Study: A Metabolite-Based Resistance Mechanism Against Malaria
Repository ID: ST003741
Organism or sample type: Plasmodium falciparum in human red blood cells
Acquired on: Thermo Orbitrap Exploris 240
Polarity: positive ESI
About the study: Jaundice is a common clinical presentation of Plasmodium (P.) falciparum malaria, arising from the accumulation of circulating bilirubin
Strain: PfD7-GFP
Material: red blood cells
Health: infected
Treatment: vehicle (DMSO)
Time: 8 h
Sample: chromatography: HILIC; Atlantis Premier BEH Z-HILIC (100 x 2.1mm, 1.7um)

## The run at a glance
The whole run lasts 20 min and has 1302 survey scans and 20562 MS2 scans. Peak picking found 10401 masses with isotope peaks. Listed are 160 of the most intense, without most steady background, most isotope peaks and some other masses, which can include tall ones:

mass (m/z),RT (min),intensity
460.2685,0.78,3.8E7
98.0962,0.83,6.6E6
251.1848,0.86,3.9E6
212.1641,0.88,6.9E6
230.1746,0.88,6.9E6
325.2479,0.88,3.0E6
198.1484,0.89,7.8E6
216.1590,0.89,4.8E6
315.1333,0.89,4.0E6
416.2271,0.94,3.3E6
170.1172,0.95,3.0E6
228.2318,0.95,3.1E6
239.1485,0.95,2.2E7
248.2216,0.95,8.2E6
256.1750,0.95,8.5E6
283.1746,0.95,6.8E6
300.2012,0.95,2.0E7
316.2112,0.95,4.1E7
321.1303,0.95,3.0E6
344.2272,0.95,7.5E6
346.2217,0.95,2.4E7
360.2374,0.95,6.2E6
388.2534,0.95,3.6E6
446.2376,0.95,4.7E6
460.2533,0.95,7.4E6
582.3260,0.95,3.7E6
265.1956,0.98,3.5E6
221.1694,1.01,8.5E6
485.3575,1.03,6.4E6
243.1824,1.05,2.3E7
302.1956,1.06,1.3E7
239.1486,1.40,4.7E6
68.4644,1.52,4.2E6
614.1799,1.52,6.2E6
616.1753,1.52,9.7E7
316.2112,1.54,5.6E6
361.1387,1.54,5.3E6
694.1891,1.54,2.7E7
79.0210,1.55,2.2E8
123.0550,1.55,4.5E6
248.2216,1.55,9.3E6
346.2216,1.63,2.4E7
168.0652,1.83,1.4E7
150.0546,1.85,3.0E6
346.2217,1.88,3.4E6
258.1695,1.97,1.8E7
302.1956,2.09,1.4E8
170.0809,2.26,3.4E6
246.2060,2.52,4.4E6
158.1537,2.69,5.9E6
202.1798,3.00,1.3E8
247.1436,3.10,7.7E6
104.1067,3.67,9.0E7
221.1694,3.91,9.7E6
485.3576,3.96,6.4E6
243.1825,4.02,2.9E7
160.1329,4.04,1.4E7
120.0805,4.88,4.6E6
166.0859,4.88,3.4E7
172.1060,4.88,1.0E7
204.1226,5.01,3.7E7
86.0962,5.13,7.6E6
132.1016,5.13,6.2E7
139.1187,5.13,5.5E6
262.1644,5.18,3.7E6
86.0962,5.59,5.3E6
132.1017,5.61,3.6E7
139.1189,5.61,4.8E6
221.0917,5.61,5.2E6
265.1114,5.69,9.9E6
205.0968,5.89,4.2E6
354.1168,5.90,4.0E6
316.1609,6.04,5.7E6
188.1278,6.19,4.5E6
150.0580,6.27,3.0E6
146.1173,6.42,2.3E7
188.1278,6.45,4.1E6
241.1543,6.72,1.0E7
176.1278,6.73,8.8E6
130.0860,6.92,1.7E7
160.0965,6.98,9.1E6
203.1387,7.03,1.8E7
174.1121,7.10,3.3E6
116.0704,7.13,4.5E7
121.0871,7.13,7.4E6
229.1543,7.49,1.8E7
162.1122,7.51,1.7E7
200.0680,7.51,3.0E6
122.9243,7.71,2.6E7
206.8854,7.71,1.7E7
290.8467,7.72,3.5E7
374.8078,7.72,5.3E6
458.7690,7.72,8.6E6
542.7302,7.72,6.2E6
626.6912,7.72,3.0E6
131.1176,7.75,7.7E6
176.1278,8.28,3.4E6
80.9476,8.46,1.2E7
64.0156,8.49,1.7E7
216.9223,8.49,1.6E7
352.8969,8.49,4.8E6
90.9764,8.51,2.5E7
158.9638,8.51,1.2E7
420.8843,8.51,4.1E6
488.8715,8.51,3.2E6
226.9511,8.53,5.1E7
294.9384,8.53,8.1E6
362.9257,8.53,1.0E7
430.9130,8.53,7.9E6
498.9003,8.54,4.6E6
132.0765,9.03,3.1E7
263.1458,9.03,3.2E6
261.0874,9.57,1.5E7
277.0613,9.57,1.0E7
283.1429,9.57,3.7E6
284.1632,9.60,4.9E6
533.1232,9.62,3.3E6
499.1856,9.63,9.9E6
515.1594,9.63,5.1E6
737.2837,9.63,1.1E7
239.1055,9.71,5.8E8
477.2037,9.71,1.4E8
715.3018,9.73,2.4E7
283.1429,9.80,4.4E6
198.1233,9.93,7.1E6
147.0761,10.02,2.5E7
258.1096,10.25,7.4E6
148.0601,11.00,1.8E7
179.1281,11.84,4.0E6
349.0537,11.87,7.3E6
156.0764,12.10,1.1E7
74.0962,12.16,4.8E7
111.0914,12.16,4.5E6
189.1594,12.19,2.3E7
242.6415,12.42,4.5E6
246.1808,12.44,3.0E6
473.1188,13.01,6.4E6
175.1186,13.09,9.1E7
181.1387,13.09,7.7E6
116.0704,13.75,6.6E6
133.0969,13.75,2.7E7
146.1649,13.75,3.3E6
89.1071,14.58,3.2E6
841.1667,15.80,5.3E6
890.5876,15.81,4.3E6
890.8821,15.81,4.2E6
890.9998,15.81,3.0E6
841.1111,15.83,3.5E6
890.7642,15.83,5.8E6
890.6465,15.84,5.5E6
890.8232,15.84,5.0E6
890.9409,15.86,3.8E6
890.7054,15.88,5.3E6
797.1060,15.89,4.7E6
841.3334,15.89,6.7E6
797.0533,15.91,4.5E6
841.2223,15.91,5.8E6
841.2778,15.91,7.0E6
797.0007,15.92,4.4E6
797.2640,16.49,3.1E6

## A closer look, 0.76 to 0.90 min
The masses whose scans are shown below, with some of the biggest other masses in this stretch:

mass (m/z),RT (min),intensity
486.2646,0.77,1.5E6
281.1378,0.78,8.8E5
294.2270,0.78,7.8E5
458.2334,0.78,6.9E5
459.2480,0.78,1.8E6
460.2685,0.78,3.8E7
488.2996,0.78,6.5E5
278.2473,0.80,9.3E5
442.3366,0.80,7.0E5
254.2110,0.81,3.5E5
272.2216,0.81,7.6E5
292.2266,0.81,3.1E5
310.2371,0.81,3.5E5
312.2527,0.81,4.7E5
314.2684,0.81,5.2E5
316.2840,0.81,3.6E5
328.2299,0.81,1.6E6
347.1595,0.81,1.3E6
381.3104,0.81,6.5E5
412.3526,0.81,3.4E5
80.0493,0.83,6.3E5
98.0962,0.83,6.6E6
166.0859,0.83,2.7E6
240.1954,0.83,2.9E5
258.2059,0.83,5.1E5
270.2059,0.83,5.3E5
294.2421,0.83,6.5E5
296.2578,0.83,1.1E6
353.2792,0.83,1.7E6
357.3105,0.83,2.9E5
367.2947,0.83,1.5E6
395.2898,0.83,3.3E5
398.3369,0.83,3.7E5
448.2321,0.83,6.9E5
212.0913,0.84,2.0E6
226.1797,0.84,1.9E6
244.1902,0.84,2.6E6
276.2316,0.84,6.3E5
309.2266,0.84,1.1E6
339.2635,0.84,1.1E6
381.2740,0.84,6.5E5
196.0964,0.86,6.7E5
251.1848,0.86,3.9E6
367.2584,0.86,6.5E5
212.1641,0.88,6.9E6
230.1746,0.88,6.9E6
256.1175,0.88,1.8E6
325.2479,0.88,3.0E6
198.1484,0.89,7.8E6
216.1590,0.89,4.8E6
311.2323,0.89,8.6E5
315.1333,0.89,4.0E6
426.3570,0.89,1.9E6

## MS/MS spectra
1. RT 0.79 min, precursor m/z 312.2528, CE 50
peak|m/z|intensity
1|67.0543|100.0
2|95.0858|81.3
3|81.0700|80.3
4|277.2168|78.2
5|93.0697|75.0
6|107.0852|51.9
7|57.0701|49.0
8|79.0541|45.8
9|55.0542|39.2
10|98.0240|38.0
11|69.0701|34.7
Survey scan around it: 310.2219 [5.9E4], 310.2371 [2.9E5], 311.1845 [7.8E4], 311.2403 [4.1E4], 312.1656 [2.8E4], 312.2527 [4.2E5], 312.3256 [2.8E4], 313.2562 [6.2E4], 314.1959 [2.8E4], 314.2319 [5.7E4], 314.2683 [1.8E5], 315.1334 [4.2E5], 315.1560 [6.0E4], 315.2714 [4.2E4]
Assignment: Ion formula C18H34NO3+; adduct and structure open. Confidence 1.00.
Peaks:
55.0542: C4H7+
57.0701: C4H9+
67.0543: C5H7+
69.0701: C5H9+
79.0541: C6H7+
81.0700: C6H9+
93.0697: C7H9+
95.0858: C7H11+
107.0852: C8H11+
277.2168: C18H29O2+

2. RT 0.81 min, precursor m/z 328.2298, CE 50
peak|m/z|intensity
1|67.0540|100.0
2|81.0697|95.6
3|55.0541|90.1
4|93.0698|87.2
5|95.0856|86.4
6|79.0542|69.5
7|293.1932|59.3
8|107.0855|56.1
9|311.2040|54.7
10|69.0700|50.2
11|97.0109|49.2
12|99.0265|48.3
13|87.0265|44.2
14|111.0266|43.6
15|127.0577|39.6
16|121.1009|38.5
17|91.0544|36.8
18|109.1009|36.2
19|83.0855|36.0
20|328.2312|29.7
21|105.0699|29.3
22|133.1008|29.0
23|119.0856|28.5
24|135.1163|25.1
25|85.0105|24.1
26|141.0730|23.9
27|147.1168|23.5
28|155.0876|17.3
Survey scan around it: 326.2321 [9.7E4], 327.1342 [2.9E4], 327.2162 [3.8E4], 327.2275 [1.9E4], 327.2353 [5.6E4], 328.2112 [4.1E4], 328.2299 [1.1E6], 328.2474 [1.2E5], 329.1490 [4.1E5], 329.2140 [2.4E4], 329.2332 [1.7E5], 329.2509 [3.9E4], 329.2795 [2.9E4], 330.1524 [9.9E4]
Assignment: Ion formula C18H34NO2S+; adduct and structure open. Confidence 0.97.
Peaks:
55.0541: C4H7+
67.0540: C5H7+
69.0700: C5H9+
79.0542: C6H7+
81.0697: C6H9+
83.0855: C6H11+
85.0105: C4H5S+
87.0265: C4H7S+
91.0544: C7H7+
93.0698: C7H9+
95.0856: C7H11+
97.0109: C5H5S+
99.0265: C5H7S+
105.0699: C8H9+
107.0855: C8H11+
109.1009: C8H13+
111.0266: C6H7S+
119.0856: C9H11+
121.1009: C9H13+
127.0577: C7H11S+
133.1008: C10H13+
135.1163: C10H15+
141.0730: C8H13S+
147.1168: C11H15+
293.1932: C18H29OS+
311.2040: C18H31O2S+
328.2312: C18H34NO2S+ (precursor)

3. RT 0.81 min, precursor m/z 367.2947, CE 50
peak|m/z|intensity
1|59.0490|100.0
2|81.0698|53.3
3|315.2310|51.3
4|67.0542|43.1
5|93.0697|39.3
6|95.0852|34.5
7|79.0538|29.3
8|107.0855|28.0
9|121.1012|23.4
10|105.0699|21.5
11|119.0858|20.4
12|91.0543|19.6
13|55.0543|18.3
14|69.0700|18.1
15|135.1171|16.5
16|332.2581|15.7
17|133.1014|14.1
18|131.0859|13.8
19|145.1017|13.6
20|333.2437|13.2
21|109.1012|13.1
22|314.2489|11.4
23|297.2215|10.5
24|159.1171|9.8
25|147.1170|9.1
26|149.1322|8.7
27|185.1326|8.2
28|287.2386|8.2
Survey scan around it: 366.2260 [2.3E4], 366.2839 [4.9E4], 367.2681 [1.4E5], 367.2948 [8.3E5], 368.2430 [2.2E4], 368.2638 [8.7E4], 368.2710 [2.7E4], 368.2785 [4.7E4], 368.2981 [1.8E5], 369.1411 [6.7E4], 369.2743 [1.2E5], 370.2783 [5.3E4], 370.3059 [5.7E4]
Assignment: Tentative composition C21H39N2O3+. Confidence 0.65.
Peaks:
55.0543: C4H7+
59.0490: C3H7O+
67.0542: C5H7+
69.0700: C5H9+
79.0538: C6H7+
81.0698: C6H9+
91.0543: C7H7+
93.0697: C7H9+
95.0852: C7H11+
105.0699: C8H9+
107.0855: C8H11+
109.1012: C8H13+
119.0858: C9H11+
121.1012: C9H13+
131.0859: C10H11+
133.1014: C10H13+
135.1171: C10H15+
145.1017: C11H13+
147.1170: C11H15+
149.1322: C11H17+
159.1171: C12H15+
185.1326: C14H17+
332.2581: C21H34NO2+

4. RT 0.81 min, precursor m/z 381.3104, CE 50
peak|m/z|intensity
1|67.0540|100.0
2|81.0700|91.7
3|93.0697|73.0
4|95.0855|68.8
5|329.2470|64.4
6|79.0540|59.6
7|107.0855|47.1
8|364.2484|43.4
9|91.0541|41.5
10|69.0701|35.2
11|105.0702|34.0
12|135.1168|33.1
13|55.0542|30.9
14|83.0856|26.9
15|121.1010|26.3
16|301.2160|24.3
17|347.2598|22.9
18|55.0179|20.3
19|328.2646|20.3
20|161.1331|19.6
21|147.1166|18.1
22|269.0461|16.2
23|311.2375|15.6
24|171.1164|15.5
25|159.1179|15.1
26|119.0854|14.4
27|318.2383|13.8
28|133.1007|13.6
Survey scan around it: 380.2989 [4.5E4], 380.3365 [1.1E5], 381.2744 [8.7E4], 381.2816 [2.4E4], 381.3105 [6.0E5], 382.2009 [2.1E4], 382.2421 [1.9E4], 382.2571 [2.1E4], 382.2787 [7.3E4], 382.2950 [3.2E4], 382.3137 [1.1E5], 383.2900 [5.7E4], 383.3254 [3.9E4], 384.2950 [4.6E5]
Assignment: Tentative composition C22H41N2O3+. Confidence 0.75.
Peaks:
55.0179: C3H3O+
55.0542: C4H7+
67.0540: C5H7+
69.0701: C5H9+
79.0540: C6H7+
81.0700: C6H9+
83.0856: C6H11+
91.0541: C7H7+
93.0697: C7H9+
95.0855: C7H11+
105.0702: C8H9+
107.0855: C8H11+
119.0854: C9H11+
121.1010: C9H13+
133.1007: C10H13+
135.1168: C10H15+
147.1166: C11H15+
161.1331: C12H17+
171.1164: C13H15+

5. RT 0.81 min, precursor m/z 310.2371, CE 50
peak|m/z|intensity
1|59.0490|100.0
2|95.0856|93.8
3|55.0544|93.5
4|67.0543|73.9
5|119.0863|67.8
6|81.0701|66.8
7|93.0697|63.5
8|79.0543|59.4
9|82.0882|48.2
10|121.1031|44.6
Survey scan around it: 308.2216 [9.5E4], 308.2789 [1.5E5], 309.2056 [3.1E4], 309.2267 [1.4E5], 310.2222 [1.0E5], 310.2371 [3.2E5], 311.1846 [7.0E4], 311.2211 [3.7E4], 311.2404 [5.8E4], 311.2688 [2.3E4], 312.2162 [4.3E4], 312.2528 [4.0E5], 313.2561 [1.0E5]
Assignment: Ion formula C18H32NO3+; adduct and structure open. Confidence 0.99.
Peaks:
55.0544: C4H7+
59.0490: C3H7O+
67.0543: C5H7+
79.0543: C6H7+
81.0701: C6H9+
93.0697: C7H9+
95.0856: C7H11+
119.0863: C9H11+

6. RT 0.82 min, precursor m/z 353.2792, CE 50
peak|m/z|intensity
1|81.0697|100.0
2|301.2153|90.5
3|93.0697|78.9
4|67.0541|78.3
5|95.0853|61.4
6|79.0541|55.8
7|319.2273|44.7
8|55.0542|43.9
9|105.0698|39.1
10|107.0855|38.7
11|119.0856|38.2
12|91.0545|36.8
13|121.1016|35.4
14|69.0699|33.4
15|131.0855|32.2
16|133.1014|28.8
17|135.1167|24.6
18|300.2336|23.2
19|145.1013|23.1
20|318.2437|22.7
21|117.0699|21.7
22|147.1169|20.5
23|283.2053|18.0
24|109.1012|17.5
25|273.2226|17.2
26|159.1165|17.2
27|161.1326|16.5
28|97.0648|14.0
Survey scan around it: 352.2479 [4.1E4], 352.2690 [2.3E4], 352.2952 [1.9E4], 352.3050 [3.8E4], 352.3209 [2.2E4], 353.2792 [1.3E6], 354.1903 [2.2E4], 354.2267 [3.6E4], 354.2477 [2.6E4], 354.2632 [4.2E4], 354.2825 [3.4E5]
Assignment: Tentative composition C20H37N2O3+. A better scan would help confirm this. Confidence 0.75.
Peaks:
55.0542: C4H7+
67.0541: C5H7+
69.0699: C5H9+
79.0541: C6H7+
81.0697: C6H9+
91.0545: C7H7+
93.0697: C7H9+
95.0853: C7H11+
97.0648: C6H9O+
105.0698: C8H9+
107.0855: C8H11+
109.1012: C8H13+
117.0699: C9H9+
119.0856: C9H11+
121.1016: C9H13+
131.0855: C10H11+
133.1014: C10H13+
135.1167: C10H15+
145.1013: C11H13+
147.1169: C11H15+
159.1165: C12H15+
161.1326: C12H17+

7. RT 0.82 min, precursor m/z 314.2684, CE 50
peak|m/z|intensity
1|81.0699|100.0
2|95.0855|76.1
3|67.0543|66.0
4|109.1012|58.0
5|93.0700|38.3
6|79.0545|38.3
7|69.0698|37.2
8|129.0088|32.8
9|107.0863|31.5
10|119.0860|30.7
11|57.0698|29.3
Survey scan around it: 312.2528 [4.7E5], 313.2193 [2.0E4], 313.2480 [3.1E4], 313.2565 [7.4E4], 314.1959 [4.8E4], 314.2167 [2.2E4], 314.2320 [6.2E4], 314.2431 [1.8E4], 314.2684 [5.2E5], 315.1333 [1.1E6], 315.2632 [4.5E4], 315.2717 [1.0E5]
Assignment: Likely the lipid FA 18:2;O (C18H32O3, [M+NH4]+). Confidence 0.78.
Peaks:
57.0698: C4H9+
67.0543: C5H7+
69.0698: C5H9+
79.0545: C6H7+
81.0699: C6H9+
93.0700: C7H9+
95.0855: C7H11+
107.0863: C8H11+
109.1012: C8H13+
119.0860: C9H11+

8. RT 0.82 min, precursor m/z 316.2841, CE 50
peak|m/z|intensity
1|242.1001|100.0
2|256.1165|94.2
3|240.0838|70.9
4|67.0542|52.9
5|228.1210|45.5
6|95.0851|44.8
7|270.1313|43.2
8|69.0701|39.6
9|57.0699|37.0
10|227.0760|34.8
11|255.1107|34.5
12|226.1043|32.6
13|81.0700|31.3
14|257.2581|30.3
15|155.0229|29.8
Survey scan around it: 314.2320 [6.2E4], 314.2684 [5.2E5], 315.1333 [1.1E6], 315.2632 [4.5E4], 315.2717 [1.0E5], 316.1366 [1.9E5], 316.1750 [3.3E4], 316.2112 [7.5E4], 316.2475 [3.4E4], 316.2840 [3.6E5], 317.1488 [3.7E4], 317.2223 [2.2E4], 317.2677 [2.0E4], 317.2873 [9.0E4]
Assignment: Tentative composition C18H38NO3+. Much of the strong signal is not assigned to this ion.

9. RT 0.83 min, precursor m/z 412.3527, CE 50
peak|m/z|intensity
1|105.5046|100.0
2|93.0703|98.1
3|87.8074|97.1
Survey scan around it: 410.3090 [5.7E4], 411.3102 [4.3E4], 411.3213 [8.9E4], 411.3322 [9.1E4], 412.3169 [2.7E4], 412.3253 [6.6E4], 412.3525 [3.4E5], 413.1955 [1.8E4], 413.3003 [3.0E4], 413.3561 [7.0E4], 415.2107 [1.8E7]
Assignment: Ion formula C23H46N3O3+; adduct and structure open. This ion alone may not settle the call. Much of the strong signal is not assigned to this ion.

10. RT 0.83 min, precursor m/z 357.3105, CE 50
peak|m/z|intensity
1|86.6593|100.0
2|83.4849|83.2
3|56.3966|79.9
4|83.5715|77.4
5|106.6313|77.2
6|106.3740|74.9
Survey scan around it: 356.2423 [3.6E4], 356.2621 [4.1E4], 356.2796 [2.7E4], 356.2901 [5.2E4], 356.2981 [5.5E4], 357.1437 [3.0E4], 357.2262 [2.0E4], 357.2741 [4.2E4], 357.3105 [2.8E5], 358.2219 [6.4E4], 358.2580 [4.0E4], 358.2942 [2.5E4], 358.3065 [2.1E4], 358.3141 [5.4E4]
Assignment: Tentative composition C20H41N2O3+. This ion alone may not settle the call. Much of the strong signal is not assigned to this ion.

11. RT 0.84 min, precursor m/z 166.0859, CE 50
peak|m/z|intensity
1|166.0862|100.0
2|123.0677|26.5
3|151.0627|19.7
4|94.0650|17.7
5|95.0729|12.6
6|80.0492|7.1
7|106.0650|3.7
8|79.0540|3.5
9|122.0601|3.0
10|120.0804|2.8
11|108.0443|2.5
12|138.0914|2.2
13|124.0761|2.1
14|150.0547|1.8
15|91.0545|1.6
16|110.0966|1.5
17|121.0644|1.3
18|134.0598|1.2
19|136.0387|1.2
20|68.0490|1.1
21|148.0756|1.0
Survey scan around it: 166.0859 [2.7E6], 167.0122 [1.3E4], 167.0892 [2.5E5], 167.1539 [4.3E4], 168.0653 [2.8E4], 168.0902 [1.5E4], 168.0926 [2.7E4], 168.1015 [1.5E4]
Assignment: Ion formula C9H12NO2+; adduct and structure open. Confidence 0.99.
Peaks:
68.0490: C4H6N+
79.0540: C6H7+
80.0492: C5H6N+
91.0545: C7H7+
94.0650: C6H8N+
106.0650: C7H8N+
108.0443: C6H6NO+
110.0966: C7H12N+
120.0804: C8H10N+
121.0644: C8H9O+
122.0601: C7H8NO+
123.0677: C7H9NO+•
124.0761: C7H10NO+
134.0598: C8H8NO+
136.0387: C7H6NO2+
138.0914: C8H12NO+
150.0547: C8H8NO2+
151.0627: C8H9NO2+•
166.0862: C9H12NO2+ (precursor)

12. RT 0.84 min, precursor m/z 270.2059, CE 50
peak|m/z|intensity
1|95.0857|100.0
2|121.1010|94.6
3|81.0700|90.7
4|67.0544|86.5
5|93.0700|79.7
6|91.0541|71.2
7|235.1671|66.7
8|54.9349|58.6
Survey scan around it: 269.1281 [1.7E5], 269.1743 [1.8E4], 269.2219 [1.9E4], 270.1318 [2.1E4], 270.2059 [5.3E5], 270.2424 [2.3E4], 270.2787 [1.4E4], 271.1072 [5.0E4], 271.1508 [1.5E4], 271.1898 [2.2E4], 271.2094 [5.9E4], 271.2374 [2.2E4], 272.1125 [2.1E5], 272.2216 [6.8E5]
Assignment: Ion formula C15H28NO3+; adduct and structure open. Confidence 0.99.
Peaks:
67.0544: C5H7+
81.0700: C6H9+
91.0541: C7H7+
93.0700: C7H9+
95.0857: C7H11+
121.1010: C9H13+

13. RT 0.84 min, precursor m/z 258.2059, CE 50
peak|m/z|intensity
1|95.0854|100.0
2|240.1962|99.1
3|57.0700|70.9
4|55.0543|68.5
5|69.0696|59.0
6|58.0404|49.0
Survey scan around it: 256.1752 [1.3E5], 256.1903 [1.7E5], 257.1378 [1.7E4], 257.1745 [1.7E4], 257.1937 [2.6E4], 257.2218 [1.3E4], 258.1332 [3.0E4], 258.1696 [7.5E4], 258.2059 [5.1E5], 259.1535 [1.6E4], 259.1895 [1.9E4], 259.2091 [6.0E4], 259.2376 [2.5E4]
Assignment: Ion formula C14H28NO3+; adduct and structure open. Confidence 0.97.
Peaks:
55.0543: C4H7+
57.0700: C4H9+
69.0696: C5H9+
95.0854: C7H11+
240.1962: C14H26NO2+

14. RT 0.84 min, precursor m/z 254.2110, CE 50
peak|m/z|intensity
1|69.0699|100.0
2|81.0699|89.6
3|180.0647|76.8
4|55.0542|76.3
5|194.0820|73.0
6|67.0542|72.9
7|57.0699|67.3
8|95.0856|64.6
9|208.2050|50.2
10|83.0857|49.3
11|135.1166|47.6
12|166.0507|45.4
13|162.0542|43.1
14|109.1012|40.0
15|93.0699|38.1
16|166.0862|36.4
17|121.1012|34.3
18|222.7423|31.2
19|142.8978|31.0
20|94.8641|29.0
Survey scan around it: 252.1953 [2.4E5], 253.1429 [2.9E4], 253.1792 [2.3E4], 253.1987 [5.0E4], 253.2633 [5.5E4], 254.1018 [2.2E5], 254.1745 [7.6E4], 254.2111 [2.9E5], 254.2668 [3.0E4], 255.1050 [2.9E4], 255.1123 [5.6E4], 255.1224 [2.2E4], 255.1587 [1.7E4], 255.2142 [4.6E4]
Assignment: Ion formula C15H28NO2+; adduct and structure open. Confidence 0.99.
Peaks:
55.0542: C4H7+
57.0699: C4H9+
67.0542: C5H7+
69.0699: C5H9+
81.0699: C6H9+
83.0857: C6H11+
93.0699: C7H9+
95.0856: C7H11+
109.1012: C8H13+
121.1012: C9H13+
135.1166: C10H15+
208.2050: C14H26N+

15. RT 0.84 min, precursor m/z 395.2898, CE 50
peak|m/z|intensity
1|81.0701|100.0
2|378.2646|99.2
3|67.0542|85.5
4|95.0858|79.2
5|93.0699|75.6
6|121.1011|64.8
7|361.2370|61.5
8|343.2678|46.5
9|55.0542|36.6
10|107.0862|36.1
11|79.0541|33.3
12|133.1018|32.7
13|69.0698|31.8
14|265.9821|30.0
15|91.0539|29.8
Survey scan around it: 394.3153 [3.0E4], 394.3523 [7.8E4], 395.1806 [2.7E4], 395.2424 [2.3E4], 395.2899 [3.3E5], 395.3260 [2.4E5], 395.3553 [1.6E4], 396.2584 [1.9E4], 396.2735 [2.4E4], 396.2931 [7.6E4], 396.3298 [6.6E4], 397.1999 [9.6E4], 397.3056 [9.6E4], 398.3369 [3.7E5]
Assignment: Ion formula C22H39N2O4+; adduct and structure open. Confidence 0.97.
Peaks:
55.0542: C4H7+
67.0542: C5H7+
69.0698: C5H9+
79.0541: C6H7+
81.0701: C6H9+
91.0539: C7H7+
93.0699: C7H9+
95.0858: C7H11+
107.0862: C8H11+
121.1011: C9H13+
133.1018: C10H13+
378.2646: C22H36NO4+

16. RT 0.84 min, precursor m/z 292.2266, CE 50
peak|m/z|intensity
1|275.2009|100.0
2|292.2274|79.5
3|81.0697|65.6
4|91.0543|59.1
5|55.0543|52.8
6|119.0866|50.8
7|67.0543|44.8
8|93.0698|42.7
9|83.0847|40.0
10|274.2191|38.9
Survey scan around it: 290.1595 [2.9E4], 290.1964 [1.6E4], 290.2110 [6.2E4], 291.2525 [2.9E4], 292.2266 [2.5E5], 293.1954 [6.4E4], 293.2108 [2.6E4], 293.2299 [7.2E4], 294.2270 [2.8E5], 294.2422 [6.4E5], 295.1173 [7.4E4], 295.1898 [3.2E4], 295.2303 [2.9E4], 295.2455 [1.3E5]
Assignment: Ion formula C18H30NO2+; adduct and structure open. Confidence 0.96.
Peaks:
55.0543: C4H7+
67.0543: C5H7+
81.0697: C6H9+
83.0847: C6H11+
91.0543: C7H7+
93.0698: C7H9+
275.2009: C18H27O2+
292.2274: C18H30NO2+ (precursor)

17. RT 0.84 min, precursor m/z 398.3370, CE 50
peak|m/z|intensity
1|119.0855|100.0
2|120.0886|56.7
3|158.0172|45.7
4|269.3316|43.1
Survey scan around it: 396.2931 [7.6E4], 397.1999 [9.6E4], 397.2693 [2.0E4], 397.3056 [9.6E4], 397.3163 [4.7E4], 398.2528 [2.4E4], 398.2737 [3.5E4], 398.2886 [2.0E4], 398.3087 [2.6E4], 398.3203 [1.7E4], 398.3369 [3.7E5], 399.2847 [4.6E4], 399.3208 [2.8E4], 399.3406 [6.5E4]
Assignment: Tentative composition C22H44N3O3+. This ion alone may not settle the call. Confidence 0.73.
Peaks:
119.0855: C9H11+

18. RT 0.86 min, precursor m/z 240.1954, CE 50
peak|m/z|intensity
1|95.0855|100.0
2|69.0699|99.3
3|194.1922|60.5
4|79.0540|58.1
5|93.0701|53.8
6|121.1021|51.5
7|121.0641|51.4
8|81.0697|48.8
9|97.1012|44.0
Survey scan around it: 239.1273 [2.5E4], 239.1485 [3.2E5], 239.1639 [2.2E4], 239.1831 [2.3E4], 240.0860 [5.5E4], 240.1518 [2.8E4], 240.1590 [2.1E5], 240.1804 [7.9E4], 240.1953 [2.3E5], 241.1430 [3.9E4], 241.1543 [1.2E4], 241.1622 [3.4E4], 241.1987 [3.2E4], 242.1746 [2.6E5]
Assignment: Elutes with scan 13, whose fragments include this mass, so it may be a piece formed before the scan. Going by this scan only: Ion formula C14H26NO2+; adduct and structure open. Confidence 0.95.
Peaks:
69.0699: C5H9+
79.0540: C6H7+
81.0697: C6H9+
93.0701: C7H9+
95.0855: C7H11+
97.1012: C7H13+
121.0641: C8H9O+

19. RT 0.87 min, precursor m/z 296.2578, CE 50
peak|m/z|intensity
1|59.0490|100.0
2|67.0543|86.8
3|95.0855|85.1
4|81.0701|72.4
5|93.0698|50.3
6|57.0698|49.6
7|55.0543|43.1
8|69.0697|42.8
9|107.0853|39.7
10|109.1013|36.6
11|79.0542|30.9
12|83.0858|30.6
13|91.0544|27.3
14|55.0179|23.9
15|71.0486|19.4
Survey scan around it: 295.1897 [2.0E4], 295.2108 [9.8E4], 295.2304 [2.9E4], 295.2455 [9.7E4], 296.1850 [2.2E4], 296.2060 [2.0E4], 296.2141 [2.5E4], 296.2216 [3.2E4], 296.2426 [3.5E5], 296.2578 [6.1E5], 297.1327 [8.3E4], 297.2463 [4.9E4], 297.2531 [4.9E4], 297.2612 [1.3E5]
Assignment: Ion formula C18H34NO2+; adduct and structure open. Confidence 1.00. Likely class: Prenol lipids.
Peaks:
55.0179: C3H3O+
55.0543: C4H7+
57.0698: C4H9+
59.0490: C3H7O+
67.0543: C5H7+
69.0697: C5H9+
71.0486: C4H7O+
79.0542: C6H7+
81.0701: C6H9+
83.0858: C6H11+
91.0544: C7H7+
93.0698: C7H9+
95.0855: C7H11+
107.0853: C8H11+
109.1013: C8H13+

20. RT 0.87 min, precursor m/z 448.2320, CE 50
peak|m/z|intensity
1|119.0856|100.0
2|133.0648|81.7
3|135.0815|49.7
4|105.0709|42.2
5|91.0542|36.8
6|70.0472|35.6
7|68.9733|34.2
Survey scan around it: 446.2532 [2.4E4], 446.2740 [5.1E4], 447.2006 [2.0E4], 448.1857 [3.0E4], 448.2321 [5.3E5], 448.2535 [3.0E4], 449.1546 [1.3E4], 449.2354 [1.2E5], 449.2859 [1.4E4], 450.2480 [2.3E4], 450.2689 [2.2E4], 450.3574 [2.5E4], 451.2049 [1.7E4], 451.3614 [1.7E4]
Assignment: Tentative composition C24H34NO7+. Confidence 0.85.
Peaks:
91.0542: C7H7+
119.0856: C9H11+
133.0648: C9H9O+

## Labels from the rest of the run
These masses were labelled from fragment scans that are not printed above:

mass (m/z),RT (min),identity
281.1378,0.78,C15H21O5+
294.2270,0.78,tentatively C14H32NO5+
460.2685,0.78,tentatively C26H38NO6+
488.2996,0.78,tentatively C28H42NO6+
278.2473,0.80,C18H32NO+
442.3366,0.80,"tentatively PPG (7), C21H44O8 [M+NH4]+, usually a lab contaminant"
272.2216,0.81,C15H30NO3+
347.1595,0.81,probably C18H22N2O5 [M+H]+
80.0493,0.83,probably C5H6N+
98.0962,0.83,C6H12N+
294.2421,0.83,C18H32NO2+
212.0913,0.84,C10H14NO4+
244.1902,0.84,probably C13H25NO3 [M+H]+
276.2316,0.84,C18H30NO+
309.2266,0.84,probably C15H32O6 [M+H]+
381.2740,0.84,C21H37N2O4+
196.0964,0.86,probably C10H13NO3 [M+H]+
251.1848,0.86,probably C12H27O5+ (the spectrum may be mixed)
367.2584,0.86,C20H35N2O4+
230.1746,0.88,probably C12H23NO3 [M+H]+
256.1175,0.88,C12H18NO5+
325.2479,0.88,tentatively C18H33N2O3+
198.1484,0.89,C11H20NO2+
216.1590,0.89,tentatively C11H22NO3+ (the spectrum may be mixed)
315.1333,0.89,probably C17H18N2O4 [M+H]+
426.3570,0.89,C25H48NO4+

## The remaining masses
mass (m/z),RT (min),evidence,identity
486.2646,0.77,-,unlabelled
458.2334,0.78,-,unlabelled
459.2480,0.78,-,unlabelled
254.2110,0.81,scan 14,C15H28NO2+
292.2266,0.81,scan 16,C18H30NO2+
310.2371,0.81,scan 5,C18H32NO3+
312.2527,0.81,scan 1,C18H34NO3+
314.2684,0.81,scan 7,"likely FA 18:2;O, C18H32O3 [M+NH4]+"
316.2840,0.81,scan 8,tentatively C18H38NO3+ (the spectrum may be mixed)
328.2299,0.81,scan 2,C18H34NO2S+
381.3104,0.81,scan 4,tentatively C22H41N2O3+
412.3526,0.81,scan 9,probably C23H46N3O3+ (the spectrum may be mixed)
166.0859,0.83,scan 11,C9H12NO2+
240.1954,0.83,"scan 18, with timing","C14H26NO2+, probably an in-source fragment of the molecule that gives 258.2059 (C14H28NO3+)"
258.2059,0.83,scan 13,C14H28NO3+
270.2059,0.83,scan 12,C15H28NO3+
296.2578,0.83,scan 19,C18H34NO2+
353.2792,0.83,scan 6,tentatively C20H37N2O3+
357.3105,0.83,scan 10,tentatively C20H41N2O3+ (the spectrum may be mixed)
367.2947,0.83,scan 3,tentatively C21H39N2O3+
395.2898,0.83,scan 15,C22H39N2O4+
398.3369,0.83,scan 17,tentatively C22H44N3O3+
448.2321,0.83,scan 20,tentatively C24H34NO7+
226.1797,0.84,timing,probably [M+H-H2O]+ of the molecule that gives 244.1902 (C13H25NO3)
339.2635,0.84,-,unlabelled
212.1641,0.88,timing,probably [M+H-H2O]+ of the molecule that gives 230.1746 (C12H23NO3)
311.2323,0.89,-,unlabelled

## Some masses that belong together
- At 0.84 min, 2 masses probably come from one molecule, C13H25NO3: 244.1902 [M+H]+ and 226.1797 [M+H-H2O]+.
- At 0.88 min, 2 masses probably come from one molecule, C12H23NO3: 230.1746 [M+H]+ and 212.1641 [M+H-H2O]+.